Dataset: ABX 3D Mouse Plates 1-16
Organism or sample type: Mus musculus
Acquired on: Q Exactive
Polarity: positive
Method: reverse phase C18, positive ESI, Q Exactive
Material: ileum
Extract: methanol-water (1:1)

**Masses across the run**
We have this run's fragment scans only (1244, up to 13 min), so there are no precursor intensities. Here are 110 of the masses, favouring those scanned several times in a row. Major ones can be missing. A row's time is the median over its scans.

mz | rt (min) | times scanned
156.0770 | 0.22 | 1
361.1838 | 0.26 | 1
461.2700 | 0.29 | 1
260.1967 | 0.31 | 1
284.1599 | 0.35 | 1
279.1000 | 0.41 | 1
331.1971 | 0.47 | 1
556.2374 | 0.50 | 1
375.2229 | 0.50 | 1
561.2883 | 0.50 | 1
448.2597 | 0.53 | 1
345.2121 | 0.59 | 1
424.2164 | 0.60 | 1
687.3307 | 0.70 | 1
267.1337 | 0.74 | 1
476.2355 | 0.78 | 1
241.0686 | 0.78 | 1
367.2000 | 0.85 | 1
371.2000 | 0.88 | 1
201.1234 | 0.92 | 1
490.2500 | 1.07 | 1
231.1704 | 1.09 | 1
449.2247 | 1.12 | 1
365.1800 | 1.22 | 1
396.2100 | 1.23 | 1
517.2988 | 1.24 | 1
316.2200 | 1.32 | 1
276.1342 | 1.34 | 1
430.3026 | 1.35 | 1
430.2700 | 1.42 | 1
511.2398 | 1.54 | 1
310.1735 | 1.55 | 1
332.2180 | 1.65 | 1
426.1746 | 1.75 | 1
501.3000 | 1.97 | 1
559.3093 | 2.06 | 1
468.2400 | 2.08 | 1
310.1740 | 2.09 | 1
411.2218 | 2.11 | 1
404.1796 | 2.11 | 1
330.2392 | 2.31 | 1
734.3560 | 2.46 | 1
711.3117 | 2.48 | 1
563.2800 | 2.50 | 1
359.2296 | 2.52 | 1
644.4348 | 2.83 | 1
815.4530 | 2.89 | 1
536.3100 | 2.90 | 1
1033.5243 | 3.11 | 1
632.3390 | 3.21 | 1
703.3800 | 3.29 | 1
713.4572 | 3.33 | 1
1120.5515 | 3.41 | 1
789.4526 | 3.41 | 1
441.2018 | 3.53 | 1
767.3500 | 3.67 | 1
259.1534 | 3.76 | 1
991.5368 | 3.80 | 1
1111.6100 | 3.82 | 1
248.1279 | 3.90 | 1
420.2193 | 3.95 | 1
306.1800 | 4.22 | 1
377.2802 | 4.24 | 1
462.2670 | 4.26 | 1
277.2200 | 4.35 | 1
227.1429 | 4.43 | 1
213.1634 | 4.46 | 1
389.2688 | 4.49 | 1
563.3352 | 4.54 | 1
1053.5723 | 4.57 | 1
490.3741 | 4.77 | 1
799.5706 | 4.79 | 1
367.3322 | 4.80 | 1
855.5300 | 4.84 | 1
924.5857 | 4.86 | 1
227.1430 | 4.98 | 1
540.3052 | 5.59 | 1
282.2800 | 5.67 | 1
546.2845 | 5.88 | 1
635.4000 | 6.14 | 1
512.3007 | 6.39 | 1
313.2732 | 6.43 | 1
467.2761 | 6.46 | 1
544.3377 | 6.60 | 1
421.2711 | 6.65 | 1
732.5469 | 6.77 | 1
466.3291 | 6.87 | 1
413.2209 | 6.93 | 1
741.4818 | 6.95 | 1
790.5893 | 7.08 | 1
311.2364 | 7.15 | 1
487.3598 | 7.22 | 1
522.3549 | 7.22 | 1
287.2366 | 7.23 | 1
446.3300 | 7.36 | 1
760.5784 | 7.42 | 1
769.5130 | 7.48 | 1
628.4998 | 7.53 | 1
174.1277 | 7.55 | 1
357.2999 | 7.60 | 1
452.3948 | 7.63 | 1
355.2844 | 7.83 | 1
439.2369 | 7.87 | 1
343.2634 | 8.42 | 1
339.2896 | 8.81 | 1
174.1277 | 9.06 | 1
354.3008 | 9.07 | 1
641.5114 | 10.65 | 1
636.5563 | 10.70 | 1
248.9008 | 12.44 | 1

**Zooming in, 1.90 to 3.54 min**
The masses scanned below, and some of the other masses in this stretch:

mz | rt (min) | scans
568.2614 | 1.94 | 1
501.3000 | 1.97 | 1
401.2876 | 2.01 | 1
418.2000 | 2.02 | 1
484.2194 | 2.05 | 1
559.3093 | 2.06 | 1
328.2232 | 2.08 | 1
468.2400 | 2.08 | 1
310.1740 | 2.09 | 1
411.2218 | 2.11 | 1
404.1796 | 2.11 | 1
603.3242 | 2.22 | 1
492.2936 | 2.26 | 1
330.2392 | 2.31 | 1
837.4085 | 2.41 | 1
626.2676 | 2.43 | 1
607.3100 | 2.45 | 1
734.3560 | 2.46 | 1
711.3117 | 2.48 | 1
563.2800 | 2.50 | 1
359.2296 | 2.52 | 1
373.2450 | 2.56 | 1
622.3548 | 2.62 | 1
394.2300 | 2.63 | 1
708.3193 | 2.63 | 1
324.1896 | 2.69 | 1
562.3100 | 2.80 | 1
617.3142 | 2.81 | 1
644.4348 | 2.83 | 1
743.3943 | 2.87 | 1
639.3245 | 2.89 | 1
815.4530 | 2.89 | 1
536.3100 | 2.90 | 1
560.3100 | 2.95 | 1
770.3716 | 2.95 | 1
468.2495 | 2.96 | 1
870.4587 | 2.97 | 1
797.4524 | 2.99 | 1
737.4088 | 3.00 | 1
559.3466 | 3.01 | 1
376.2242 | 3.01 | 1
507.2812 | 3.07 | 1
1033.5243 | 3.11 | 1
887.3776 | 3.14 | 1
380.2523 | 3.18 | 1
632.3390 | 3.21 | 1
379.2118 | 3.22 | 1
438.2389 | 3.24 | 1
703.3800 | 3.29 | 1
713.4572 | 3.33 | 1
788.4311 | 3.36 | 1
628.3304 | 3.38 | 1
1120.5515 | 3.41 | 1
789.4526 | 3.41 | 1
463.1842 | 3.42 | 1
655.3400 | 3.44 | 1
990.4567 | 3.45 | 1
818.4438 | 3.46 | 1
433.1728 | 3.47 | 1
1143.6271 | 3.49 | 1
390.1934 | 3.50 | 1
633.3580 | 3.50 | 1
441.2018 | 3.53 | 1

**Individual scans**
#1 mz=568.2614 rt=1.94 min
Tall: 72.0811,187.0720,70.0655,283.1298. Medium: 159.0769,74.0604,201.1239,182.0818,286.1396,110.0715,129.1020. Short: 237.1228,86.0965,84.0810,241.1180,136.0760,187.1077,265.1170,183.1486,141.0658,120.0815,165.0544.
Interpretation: Ion C25H38N5O10+, likely [M+H]+ of C25H37N5O10; structure open. Confidence 0.99. Likely class: Carboxylic acids and derivatives.
Ranked candidates for C25H37N5O10 [M+H]+: CC(C)C(NC(=O)C(CCC(=O)O)NC(=O)CN)C(=O)NC(C(=O)NC(Cc1ccc(O)cc1)C(=O)O)C(C)O (in silico) 0.11; something else 0.89
Peaks: 286.1396 = C12H20N3O5+; 283.1298 = C13H19N2O5+; 241.1180 = C11H17N2O4+; 237.1228 = C12H17N2O3+; 201.1239 = C9H17N2O3+; 187.1077 = C8H15N2O3+; 187.0720 = C7H11N2O4+; 183.1486 = C10H19N2O+; 182.0818 = C9H12NO3+; 165.0544 = C9H9O3+; 159.0769 = C6H11N2O3+; 141.0658 = C6H9N2O2+; 136.0760 = C8H10NO+; 120.0815 = C8H10N+; 110.0715 = C5H8N3+; 86.0965 = C5H12N+; 84.0810 = C5H10N+; 74.0604 = C3H8NO+; 72.0811 = C4H10N+; 70.0655 = C4H8N+

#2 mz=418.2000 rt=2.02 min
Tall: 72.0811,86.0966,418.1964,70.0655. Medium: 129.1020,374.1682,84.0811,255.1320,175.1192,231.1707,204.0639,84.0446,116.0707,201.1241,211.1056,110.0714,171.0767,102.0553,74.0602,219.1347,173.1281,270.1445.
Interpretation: Fragments with one fitting formula: 171.0767 C7H11N2O3+, 116.0707 C5H10NO2+, 110.0714 C5H8N3+, 102.0553 C4H8NO2+, 86.0966 C5H12N+, 84.0811 C5H10N+, 84.0446 C4H6NO+, 74.0602 C3H8NO+, 72.0811 C4H10N+, 70.0655 C4H8N+. Often a marker: 86.0966 (leucine or isoleucine immonium), 84.0811 (lysine or pipecolate immonium), 70.0655 (proline immonium); isomers are possible.

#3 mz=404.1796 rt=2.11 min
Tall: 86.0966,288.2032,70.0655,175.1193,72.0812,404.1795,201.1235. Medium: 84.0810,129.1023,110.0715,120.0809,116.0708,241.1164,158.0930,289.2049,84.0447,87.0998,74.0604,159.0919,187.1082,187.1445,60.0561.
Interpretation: Tentative composition C18H27N3NaO6+. Another ion of the same compound would help confirm this. Confidence 0.85.
Peaks: 404.1795 = C18H27N3NaO6+ (precursor); 241.1164 = C9H18N2NaO4+; 201.1235 = C9H17N2O3+; 187.1445 = C9H19N2O2+; 187.1082 = C8H15N2O3+; 159.0919 = C10H11N2+; 158.0930 = C6H12N3O2+; 120.0809 = C8H10N+; 116.0708 = C5H10NO2+; 110.0715 = C5H8N3+; 86.0966 = C5H12N+; 84.0810 = C5H10N+; 84.0447 = C4H6NO+; 74.0604 = C3H8NO+; 72.0812 = C4H10N+; 70.0655 = C4H8N+

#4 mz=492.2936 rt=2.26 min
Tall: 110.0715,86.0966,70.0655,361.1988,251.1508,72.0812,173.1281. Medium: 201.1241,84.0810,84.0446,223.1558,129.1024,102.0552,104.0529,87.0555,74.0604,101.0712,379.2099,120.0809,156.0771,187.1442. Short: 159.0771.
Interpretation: Fragments with one fitting formula: 120.0809 C8H10N+, 110.0715 C5H8N3+, 102.0552 C4H8NO2+, 101.0712 C4H9N2O+, 87.0555 C3H7N2O+, 86.0966 C5H12N+, 84.0810 C5H10N+, 84.0446 C4H6NO+, 74.0604 C3H8NO+, 72.0812 C4H10N+, 70.0655 C4H8N+. Often a marker: 110.0715 (histidine immonium), 86.0966 (leucine or isoleucine immonium), 84.0810 (lysine or pipecolate immonium); isomers are possible.

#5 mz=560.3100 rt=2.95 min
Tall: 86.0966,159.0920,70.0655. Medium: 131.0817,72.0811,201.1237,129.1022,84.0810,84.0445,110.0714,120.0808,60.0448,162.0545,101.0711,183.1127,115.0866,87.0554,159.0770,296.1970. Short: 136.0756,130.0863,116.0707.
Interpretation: Ion C25H46N5O7S+, likely [M+H]+ of C25H45N5O7S; structure open. Confidence 0.90. Likely class: Carboxylic acids and derivatives. This scan alone may not settle the call.
Peaks: 296.1970 = C15H26N3O3+; 201.1237 = C9H17N2O3+; 183.1127 = C9H15N2O2+; 162.0545 = C9H8NO2+; 159.0920 = C10H11N2+; 159.0770 = C6H11N2O3+; 136.0756 = C8H10NO+; 131.0817 = C5H11N2O2+; 130.0863 = C6H12NO2+; 120.0808 = C8H10N+; 116.0707 = C5H10NO2+; 115.0866 = C5H11N2O+; 110.0714 = C5H8N3+; 101.0711 = C4H9N2O+; 87.0554 = C3H7N2O+; 86.0966 = C5H12N+; 84.0810 = C5H10N+; 84.0445 = C4H6NO+; 72.0811 = C4H10N+; 70.0655 = C4H8N+; 60.0448 = C2H6NO+

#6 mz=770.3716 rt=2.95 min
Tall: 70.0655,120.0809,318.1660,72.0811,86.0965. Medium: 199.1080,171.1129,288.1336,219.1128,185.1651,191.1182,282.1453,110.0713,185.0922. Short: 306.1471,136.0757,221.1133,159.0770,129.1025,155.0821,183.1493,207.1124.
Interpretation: Tentative composition C37H52N7O11+. Confidence 0.89.
Peaks: 318.1660 = C13H24N3O6+; 306.1471 = C16H16N7+; 288.1336 = C15H18N3O3+; 221.1133 = C8H17N2O5+; 219.1128 = C12H15N2O2+; 207.1124 = C11H15N2O2+; 199.1080 = C9H15N2O3+; 191.1182 = C11H15N2O+; 185.1651 = C10H21N2O+; 185.0922 = C8H13N2O3+; 183.1493 = C10H19N2O+; 171.1129 = C8H15N2O2+; 159.0770 = C6H11N2O3+; 155.0821 = C7H11N2O2+; 136.0757 = C8H10NO+; 120.0809 = C8H10N+; 110.0713 = C5H8N3+; 86.0965 = C5H12N+; 72.0811 = C4H10N+; 70.0655 = C4H8N+

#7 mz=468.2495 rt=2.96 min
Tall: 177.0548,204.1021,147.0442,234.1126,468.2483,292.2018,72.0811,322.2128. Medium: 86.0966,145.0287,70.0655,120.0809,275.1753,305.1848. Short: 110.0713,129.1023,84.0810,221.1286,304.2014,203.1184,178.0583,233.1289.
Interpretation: Ion C26H34N3O5+, likely [M+H]+ of C26H33N3O5; structure open. Confidence 0.96.
Ranked candidates for C26H33N3O5 [M+H]+: COc1cc(C=CC(=O)NCCCN(CCCCN)C(=O)C=Cc2ccc(O)cc2)ccc1O 0.22; COc1cc(C=CC(=O)N(CCCCN)CCCNC(=O)C=Cc2ccc(O)cc2)ccc1O 0.21; COc1cc(C=CC(=O)N(CCCN)CCCCNC(=O)C=Cc2ccc(O)cc2)ccc1O 0.05; COc1cc(C=CC(=O)NCCCCNCCCNC(=O)C=Cc2ccc(O)cc2)ccc1O 0.03; something else 0.49
Peaks: 468.2483 = C26H34N3O5+ (precursor); 322.2128 = C17H28N3O3+; 305.1848 = C17H25N2O3+; 304.2014 = C17H26N3O2+; 292.2018 = C16H26N3O2+; 275.1753 = C16H23N2O2+; 234.1126 = C13H16NO3+; 233.1289 = C13H17N2O2+; 221.1286 = C12H17N2O2+; 204.1021 = C12H14NO2+; 203.1184 = C12H15N2O+; 177.0548 = C10H9O3+; 147.0442 = C9H7O2+; 145.0287 = C9H5O2+; 120.0809 = C8H10N+; 110.0713 = C5H8N3+; 86.0966 = C5H12N+; 84.0810 = C5H10N+; 72.0811 = C4H10N+; 70.0655 = C4H8N+

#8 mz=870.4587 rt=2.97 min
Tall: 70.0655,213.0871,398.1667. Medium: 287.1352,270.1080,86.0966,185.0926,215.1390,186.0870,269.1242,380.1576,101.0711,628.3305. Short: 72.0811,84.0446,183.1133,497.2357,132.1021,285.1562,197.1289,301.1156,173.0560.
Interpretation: Ion C38H64N9O14+, likely [M+H]+ of C38H63N9O14; structure open. Confidence 0.75.
Peaks: 270.1080 = C11H16N3O5+; 215.1390 = C10H19N2O3+; 213.0871 = C9H13N2O4+; 197.1289 = C10H17N2O2+; 186.0870 = C7H12N3O3+; 185.0926 = C8H13N2O3+; 183.1133 = C9H15N2O2+; 173.0560 = C6H9N2O4+; 132.1021 = C6H14NO2+; 101.0711 = C4H9N2O+; 86.0966 = C5H12N+; 84.0446 = C4H6NO+; 72.0811 = C4H10N+; 70.0655 = C4H8N+

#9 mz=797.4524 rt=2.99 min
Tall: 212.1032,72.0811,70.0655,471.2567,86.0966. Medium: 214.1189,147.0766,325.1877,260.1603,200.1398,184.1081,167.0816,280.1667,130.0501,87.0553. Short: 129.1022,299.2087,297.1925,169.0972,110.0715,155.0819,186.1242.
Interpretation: Ion C35H61N10O11+, likely [M+H]+ of C35H60N10O11; structure open. Confidence 0.77. Likely class: Polypeptides.
Peaks: 299.2087 = C14H27N4O3+; 297.1925 = C14H25N4O3+; 280.1667 = C14H22N3O3+; 260.1603 = C11H22N3O4+; 214.1189 = C9H16N3O3+; 212.1032 = C9H14N3O3+; 200.1398 = C9H18N3O2+; 186.1242 = C8H16N3O2+; 184.1081 = C8H14N3O2+; 169.0972 = C8H13N2O2+; 167.0816 = C8H11N2O2+; 155.0819 = C7H11N2O2+; 147.0766 = C5H11N2O3+; 130.0501 = C5H8NO3+; 110.0715 = C5H8N3+; 87.0553 = C3H7N2O+; 86.0966 = C5H12N+; 72.0811 = C4H10N+; 70.0655 = C4H8N+

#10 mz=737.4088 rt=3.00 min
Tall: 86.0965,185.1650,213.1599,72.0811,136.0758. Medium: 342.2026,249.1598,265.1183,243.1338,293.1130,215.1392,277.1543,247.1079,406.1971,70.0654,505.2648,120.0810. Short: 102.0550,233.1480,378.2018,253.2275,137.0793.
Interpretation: Ion C35H57N6O11+, likely [M+H]+ of C35H56N6O11; structure open. Confidence 0.82.
Peaks: 406.1971 = C20H28N3O6+; 378.2018 = C19H28N3O5+; 342.2026 = C16H28N3O5+; 293.1130 = C14H17N2O5+; 277.1543 = C15H21N2O3+; 265.1183 = C13H17N2O4+; 253.2275 = C15H29N2O+; 249.1598 = C14H21N2O2+; 247.1079 = C13H15N2O3+; 243.1338 = C11H19N2O4+; 215.1392 = C10H19N2O3+; 213.1599 = C11H21N2O2+; 185.1650 = C10H21N2O+; 136.0758 = C8H10NO+; 120.0810 = C8H10N+; 102.0550 = C4H8NO2+; 86.0965 = C5H12N+; 72.0811 = C4H10N+; 70.0654 = C4H8N+

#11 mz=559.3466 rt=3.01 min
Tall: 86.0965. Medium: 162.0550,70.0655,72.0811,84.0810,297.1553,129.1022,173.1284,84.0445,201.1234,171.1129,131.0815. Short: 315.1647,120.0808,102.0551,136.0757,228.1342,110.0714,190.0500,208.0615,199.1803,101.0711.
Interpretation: Ion C25H47N6O8+, likely [M+H]+ of C25H46N6O8; structure open. Confidence 0.88.
Peaks: 228.1342 = C10H18N3O3+; 201.1234 = C9H17N2O3+; 199.1803 = C11H23N2O+; 190.0500 = C10H8NO3+; 173.1284 = C8H17N2O2+; 171.1129 = C8H15N2O2+; 162.0550 = C9H8NO2+; 136.0757 = C8H10NO+; 131.0815 = C5H11N2O2+; 120.0808 = C8H10N+; 110.0714 = C5H8N3+; 102.0551 = C4H8NO2+; 101.0711 = C4H9N2O+; 86.0965 = C5H12N+; 84.0810 = C5H10N+; 84.0445 = C4H6NO+; 72.0811 = C4H10N+; 70.0655 = C4H8N+

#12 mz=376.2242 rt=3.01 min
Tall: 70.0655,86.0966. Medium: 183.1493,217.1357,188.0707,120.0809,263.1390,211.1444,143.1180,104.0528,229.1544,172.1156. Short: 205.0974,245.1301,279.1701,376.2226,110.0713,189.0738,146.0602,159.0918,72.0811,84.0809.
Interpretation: Ion C20H30N3O4+, likely [M+H]+ of C20H29N3O4; structure open. Confidence 0.75.
Peaks: 376.2226 = C20H30N3O4+ (precursor); 279.1701 = C15H23N2O3+; 263.1390 = C14H19N2O3+; 229.1544 = C11H21N2O3+; 211.1444 = C11H19N2O2+; 205.0974 = C11H13N2O2+; 188.0707 = C11H10NO2+; 183.1493 = C10H19N2O+; 143.1180 = C7H15N2O+; 120.0809 = C8H10N+; 110.0713 = C5H8N3+; 86.0966 = C5H12N+; 70.0655 = C4H8N+

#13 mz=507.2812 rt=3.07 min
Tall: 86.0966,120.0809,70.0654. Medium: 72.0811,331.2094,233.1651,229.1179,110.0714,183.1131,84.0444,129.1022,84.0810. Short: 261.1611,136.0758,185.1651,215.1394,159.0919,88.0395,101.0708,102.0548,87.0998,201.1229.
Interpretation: Ion C25H39N4O7+, likely [M+H]+ of C25H38N4O7; structure open. Confidence 0.96.
Peaks: 261.1611 = C15H21N2O2+; 233.1651 = C14H21N2O+; 229.1179 = C10H17N2O4+; 215.1394 = C10H19N2O3+; 201.1229 = C9H17N2O3+; 185.1651 = C10H21N2O+; 183.1131 = C9H15N2O2+; 159.0919 = C10H11N2+; 136.0758 = C8H10NO+; 120.0809 = C8H10N+; 110.0714 = C5H8N3+; 102.0548 = C4H8NO2+; 101.0708 = C4H9N2O+; 88.0395 = C3H6NO2+; 86.0966 = C5H12N+; 84.0810 = C5H10N+; 84.0444 = C4H6NO+; 72.0811 = C4H10N+; 70.0654 = C4H8N+

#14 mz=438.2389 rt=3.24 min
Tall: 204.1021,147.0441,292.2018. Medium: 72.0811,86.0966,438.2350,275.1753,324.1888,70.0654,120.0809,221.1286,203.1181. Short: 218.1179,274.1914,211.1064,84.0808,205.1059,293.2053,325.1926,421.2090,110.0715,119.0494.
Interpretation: [M+H]+ of C25H31N3O4. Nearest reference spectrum Dicoumaroyl Spermidine, O=C(C=Cc1ccc(O)cc1)NCCCCNCCCNC(=O)C=Cc1ccc(O)cc1; the fit is partial, so an isomer is as likely.
Peaks: 438.2350 = C25H32N3O4+ (precursor); 292.2018 = C16H26N3O2+; 275.1753 = C16H23N2O2+; 274.1914 = C16H24N3O+; 221.1286 = C12H17N2O2+; 204.1021 = C12H14NO2+; 203.1181 = C12H15N2O+; 147.0441 = C9H7O2+; 119.0494 = C8H7O+; 72.0811 = C4H10N+

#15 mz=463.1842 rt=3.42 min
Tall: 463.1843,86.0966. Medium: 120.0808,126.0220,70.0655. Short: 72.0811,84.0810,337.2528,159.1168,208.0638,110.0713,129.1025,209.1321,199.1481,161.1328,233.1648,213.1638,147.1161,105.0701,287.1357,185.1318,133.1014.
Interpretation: [M+Na]+ of C24H28N2O6; best candidate, uncertain: Diferuloyl putrescine, COc1cc(C=CC(=O)NCCCCNC(=O)C=Cc2ccc(O)c(OC)c2)ccc1O. Confidence 0.65.
Ranked candidates for C24H28N2O6 [M+Na]+: Diferuloyl putrescine, COc1cc(C=CC(=O)NCCCCNC(=O)C=Cc2ccc(O)c(OC)c2)ccc1O 0.65; COc1ccc(C=CC(=O)NCCCCNC(=O)C=Cc2ccc(OC)c(O)c2)cc1O 0.05; something else 0.30
Peaks: 463.1843 = C24H28N2NaO6+ (precursor); 287.1357 = C14H20N2NaO3+; 233.1648 = C14H21N2O+; 213.1638 = C16H21+; 209.1321 = C16H17+; 208.0638 = C13H8N2O+•; 199.1481 = C15H19+; 185.1318 = C14H17+; 161.1328 = C12H17+; 159.1168 = C12H15+; 147.1161 = C11H15+; 133.1014 = C10H13+; 120.0808 = C8H10N+; 105.0701 = C8H9+; 86.0966 = C5H12N+; 84.0810 = C5H10N+; 72.0811 = C4H10N+; 70.0655 = C4H8N+

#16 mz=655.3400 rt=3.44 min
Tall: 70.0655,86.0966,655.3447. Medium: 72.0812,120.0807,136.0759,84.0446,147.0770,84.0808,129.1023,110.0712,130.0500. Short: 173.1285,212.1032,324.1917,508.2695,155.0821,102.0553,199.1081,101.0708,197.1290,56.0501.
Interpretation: Ion C31H48N6NaO8+, likely [M+Na]+ of C31H48N6O8; structure open. Another ion of the same compound would help confirm this. Confidence 0.72.
Peaks: 655.3447 = C31H48N6NaO8+ (precursor); 324.1917 = C16H26N3O4+; 212.1032 = C9H14N3O3+; 199.1081 = C9H15N2O3+; 173.1285 = C8H17N2O2+; 155.0821 = C7H11N2O2+; 147.0770 = C5H11N2O3+; 136.0759 = C8H10NO+; 130.0500 = C5H8NO3+; 120.0807 = C8H10N+; 110.0712 = C5H8N3+; 102.0553 = C4H8NO2+; 86.0966 = C5H12N+; 84.0808 = C5H10N+; 84.0446 = C4H6NO+; 72.0812 = C4H10N+; 70.0655 = C4H8N+

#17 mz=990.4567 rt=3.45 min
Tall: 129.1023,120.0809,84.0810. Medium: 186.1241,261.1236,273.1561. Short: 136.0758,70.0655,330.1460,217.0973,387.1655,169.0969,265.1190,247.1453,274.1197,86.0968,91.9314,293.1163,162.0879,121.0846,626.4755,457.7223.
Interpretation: Fragments with one fitting formula: 136.0758 C8H10NO+, 120.0809 C8H10N+, 84.0810 C5H10N+, 70.0655 C4H8N+. Often a marker: 120.0809 (phenylalanine immonium), 84.0810 (lysine or pipecolate immonium); isomers are possible.

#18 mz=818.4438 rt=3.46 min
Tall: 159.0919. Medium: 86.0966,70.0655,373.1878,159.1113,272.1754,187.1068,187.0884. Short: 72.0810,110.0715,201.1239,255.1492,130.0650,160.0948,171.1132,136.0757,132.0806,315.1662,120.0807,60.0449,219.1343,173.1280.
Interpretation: Tentative composition C38H60N9O11+. Confidence 0.53.
Peaks: 272.1754 = C16H22N3O+; 201.1239 = C9H17N2O3+; 159.0919 = C10H11N2+; 110.0715 = C5H8N3+; 86.0966 = C5H12N+; 72.0810 = C4H10N+; 70.0655 = C4H8N+

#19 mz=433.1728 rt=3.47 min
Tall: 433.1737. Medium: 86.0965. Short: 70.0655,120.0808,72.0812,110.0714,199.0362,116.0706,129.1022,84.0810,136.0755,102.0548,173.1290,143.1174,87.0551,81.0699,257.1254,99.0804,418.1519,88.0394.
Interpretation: Tentative composition C23H26N2NaO5+. Confidence 0.70.
Peaks: 433.1737 = C23H26N2NaO5+ (precursor); 257.1254 = C13H18N2NaO2+; 199.0362 = C10H8NaO3+; 173.1290 = C8H17N2O2+; 143.1174 = C7H15N2O+; 136.0755 = C8H10NO+; 120.0808 = C8H10N+; 116.0706 = C5H10NO2+; 102.0548 = C4H8NO2+; 99.0804 = C6H11O+; 88.0394 = C3H6NO2+; 87.0551 = C3H7N2O+; 86.0965 = C5H12N+; 84.0810 = C5H10N+; 81.0699 = C6H9+; 72.0812 = C4H10N+; 70.0655 = C4H8N+

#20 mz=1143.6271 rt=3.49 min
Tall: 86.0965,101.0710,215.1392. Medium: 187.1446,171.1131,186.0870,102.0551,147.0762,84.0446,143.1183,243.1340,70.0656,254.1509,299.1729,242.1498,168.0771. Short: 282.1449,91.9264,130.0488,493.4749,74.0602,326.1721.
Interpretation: Fragments with one fitting formula: 171.1131 C8H15N2O2+, 147.0762 C5H11N2O3+, 143.1183 C7H15N2O+, 102.0551 C4H8NO2+, 101.0710 C4H9N2O+, 86.0965 C5H12N+, 84.0446 C4H6NO+, 74.0602 C3H8NO+, 70.0656 C4H8N+. Often a marker: 86.0965 (leucine or isoleucine immonium), 84.0446 (glutamate or glutamine fragment); isomers are possible.

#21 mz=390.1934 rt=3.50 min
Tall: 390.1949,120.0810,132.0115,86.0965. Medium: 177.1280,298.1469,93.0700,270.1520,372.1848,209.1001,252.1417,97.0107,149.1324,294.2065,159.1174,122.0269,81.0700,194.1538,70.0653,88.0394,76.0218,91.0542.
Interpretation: Tentative composition C18H32NO6S+. Confidence 0.66.
Peaks: 390.1949 = C18H32NO6S+ (precursor); 372.1848 = C18H30NO5S+; 298.1469 = C15H24NO3S+; 294.2065 = C17H28NO3+; 270.1520 = C14H24NO2S+; 252.1417 = C14H22NOS+; 209.1001 = C12H17OS+; 194.1538 = C12H20NO+; 177.1280 = C12H17O+; 159.1174 = C12H15+; 149.1324 = C11H17+; 132.0115 = C4H6NO2S+; 122.0269 = C3H8NO2S+; 120.0810 = C8H10N+; 97.0107 = C5H5S+; 93.0700 = C7H9+; 91.0542 = C7H7+; 88.0394 = C3H6NO2+; 86.0965 = C5H12N+; 81.0700 = C6H9+; 76.0218 = C2H6NS+; 70.0653 = C4H8N+

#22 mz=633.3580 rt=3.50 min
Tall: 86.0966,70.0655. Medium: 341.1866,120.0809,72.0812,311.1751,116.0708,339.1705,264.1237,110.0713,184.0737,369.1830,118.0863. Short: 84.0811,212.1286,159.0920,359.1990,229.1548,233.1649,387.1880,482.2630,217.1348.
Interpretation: Comes out with scan 16, and together they fit one molecule, C31H48N6O8, as [M+Na]+ there and [M+H]+ here. The ion is then C31H49N6O8+.
Peaks: 387.1880 = C16H27N4O7+; 341.1866 = C20H25N2O3+; 339.1705 = C20H23N2O3+; 311.1751 = C19H23N2O2+; 233.1649 = C14H21N2O+; 229.1548 = C11H21N2O3+; 212.1286 = C11H18NO3+; 159.0920 = C10H11N2+; 120.0809 = C8H10N+; 118.0863 = C5H12NO2+; 116.0708 = C5H10NO2+; 110.0713 = C5H8N3+; 86.0966 = C5H12N+; 84.0811 = C5H10N+; 72.0812 = C4H10N+; 70.0655 = C4H8N+

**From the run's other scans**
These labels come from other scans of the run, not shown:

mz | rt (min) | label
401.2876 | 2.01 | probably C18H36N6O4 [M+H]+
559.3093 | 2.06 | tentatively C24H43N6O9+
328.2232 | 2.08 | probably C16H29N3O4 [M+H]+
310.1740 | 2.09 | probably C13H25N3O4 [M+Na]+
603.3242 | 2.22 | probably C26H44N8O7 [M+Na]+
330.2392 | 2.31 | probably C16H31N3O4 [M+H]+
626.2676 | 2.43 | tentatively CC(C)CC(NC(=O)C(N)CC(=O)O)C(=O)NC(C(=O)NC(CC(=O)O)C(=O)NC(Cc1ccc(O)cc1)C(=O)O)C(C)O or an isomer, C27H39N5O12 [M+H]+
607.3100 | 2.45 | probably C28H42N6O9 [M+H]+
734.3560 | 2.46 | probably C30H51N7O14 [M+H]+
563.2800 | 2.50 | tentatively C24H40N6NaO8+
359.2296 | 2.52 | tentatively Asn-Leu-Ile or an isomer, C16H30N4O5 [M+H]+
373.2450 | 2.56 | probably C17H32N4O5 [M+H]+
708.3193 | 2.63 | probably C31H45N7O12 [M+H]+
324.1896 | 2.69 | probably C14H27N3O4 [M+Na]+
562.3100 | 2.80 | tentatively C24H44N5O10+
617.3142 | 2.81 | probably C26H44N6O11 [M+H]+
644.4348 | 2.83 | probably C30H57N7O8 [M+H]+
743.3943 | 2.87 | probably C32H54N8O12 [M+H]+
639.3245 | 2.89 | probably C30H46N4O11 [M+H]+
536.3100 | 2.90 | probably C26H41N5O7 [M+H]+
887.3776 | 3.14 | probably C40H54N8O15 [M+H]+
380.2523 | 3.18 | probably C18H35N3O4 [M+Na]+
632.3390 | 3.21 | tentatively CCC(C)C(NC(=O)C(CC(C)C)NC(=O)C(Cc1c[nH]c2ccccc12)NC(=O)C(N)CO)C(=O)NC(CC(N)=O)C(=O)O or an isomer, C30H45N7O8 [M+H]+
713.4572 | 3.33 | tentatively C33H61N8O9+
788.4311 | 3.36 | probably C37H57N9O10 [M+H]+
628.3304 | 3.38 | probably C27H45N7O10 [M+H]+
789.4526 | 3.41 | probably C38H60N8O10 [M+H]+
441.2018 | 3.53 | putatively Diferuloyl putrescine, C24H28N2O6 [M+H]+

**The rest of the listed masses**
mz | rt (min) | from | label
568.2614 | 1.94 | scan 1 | probably C25H37N5O10 [M+H]+
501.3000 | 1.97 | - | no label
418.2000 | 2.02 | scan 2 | no label
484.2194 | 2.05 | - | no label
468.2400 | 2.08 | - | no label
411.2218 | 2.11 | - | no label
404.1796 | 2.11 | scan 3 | tentatively C18H27N3NaO6+
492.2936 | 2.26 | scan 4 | no label
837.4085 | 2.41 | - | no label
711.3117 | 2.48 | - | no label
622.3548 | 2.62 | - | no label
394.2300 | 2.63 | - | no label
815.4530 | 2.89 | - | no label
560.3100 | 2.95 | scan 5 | probably C25H45N5O7S [M+H]+
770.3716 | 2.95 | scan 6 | tentatively C37H52N7O11+
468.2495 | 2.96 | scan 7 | probably C26H33N3O5 [M+H]+
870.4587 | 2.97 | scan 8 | probably C38H63N9O14 [M+H]+
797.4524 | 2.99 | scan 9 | probably C35H60N10O11 [M+H]+
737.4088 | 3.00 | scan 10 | probably C35H56N6O11 [M+H]+
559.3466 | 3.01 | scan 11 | probably C25H46N6O8 [M+H]+
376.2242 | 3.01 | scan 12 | probably C20H29N3O4 [M+H]+
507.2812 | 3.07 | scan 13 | probably C25H38N4O7 [M+H]+
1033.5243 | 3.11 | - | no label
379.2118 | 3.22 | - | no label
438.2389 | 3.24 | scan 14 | tentatively Dicoumaroyl Spermidine or an isomer, C25H31N3O4 [M+H]+
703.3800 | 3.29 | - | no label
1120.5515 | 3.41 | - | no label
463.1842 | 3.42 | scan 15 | tentatively Diferuloyl putrescine, C24H28N2O6 [M+Na]+
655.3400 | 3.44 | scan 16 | probably C31H48N6O8 [M+Na]+
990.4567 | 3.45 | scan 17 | no label
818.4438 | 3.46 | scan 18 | tentatively C38H60N9O11+
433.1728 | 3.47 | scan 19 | tentatively C23H26N2NaO5+
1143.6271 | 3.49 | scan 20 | no label
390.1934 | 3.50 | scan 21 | tentatively C18H32NO6S+
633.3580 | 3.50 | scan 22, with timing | probably [M+H]+ of the molecule that gives 655.3400 (C31H48N6O8)

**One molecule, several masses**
- At 3.44 min, 2 masses probably come from one molecule, C31H48N6O8: 655.3400 [M+Na]+ and 633.3580 [M+H]+.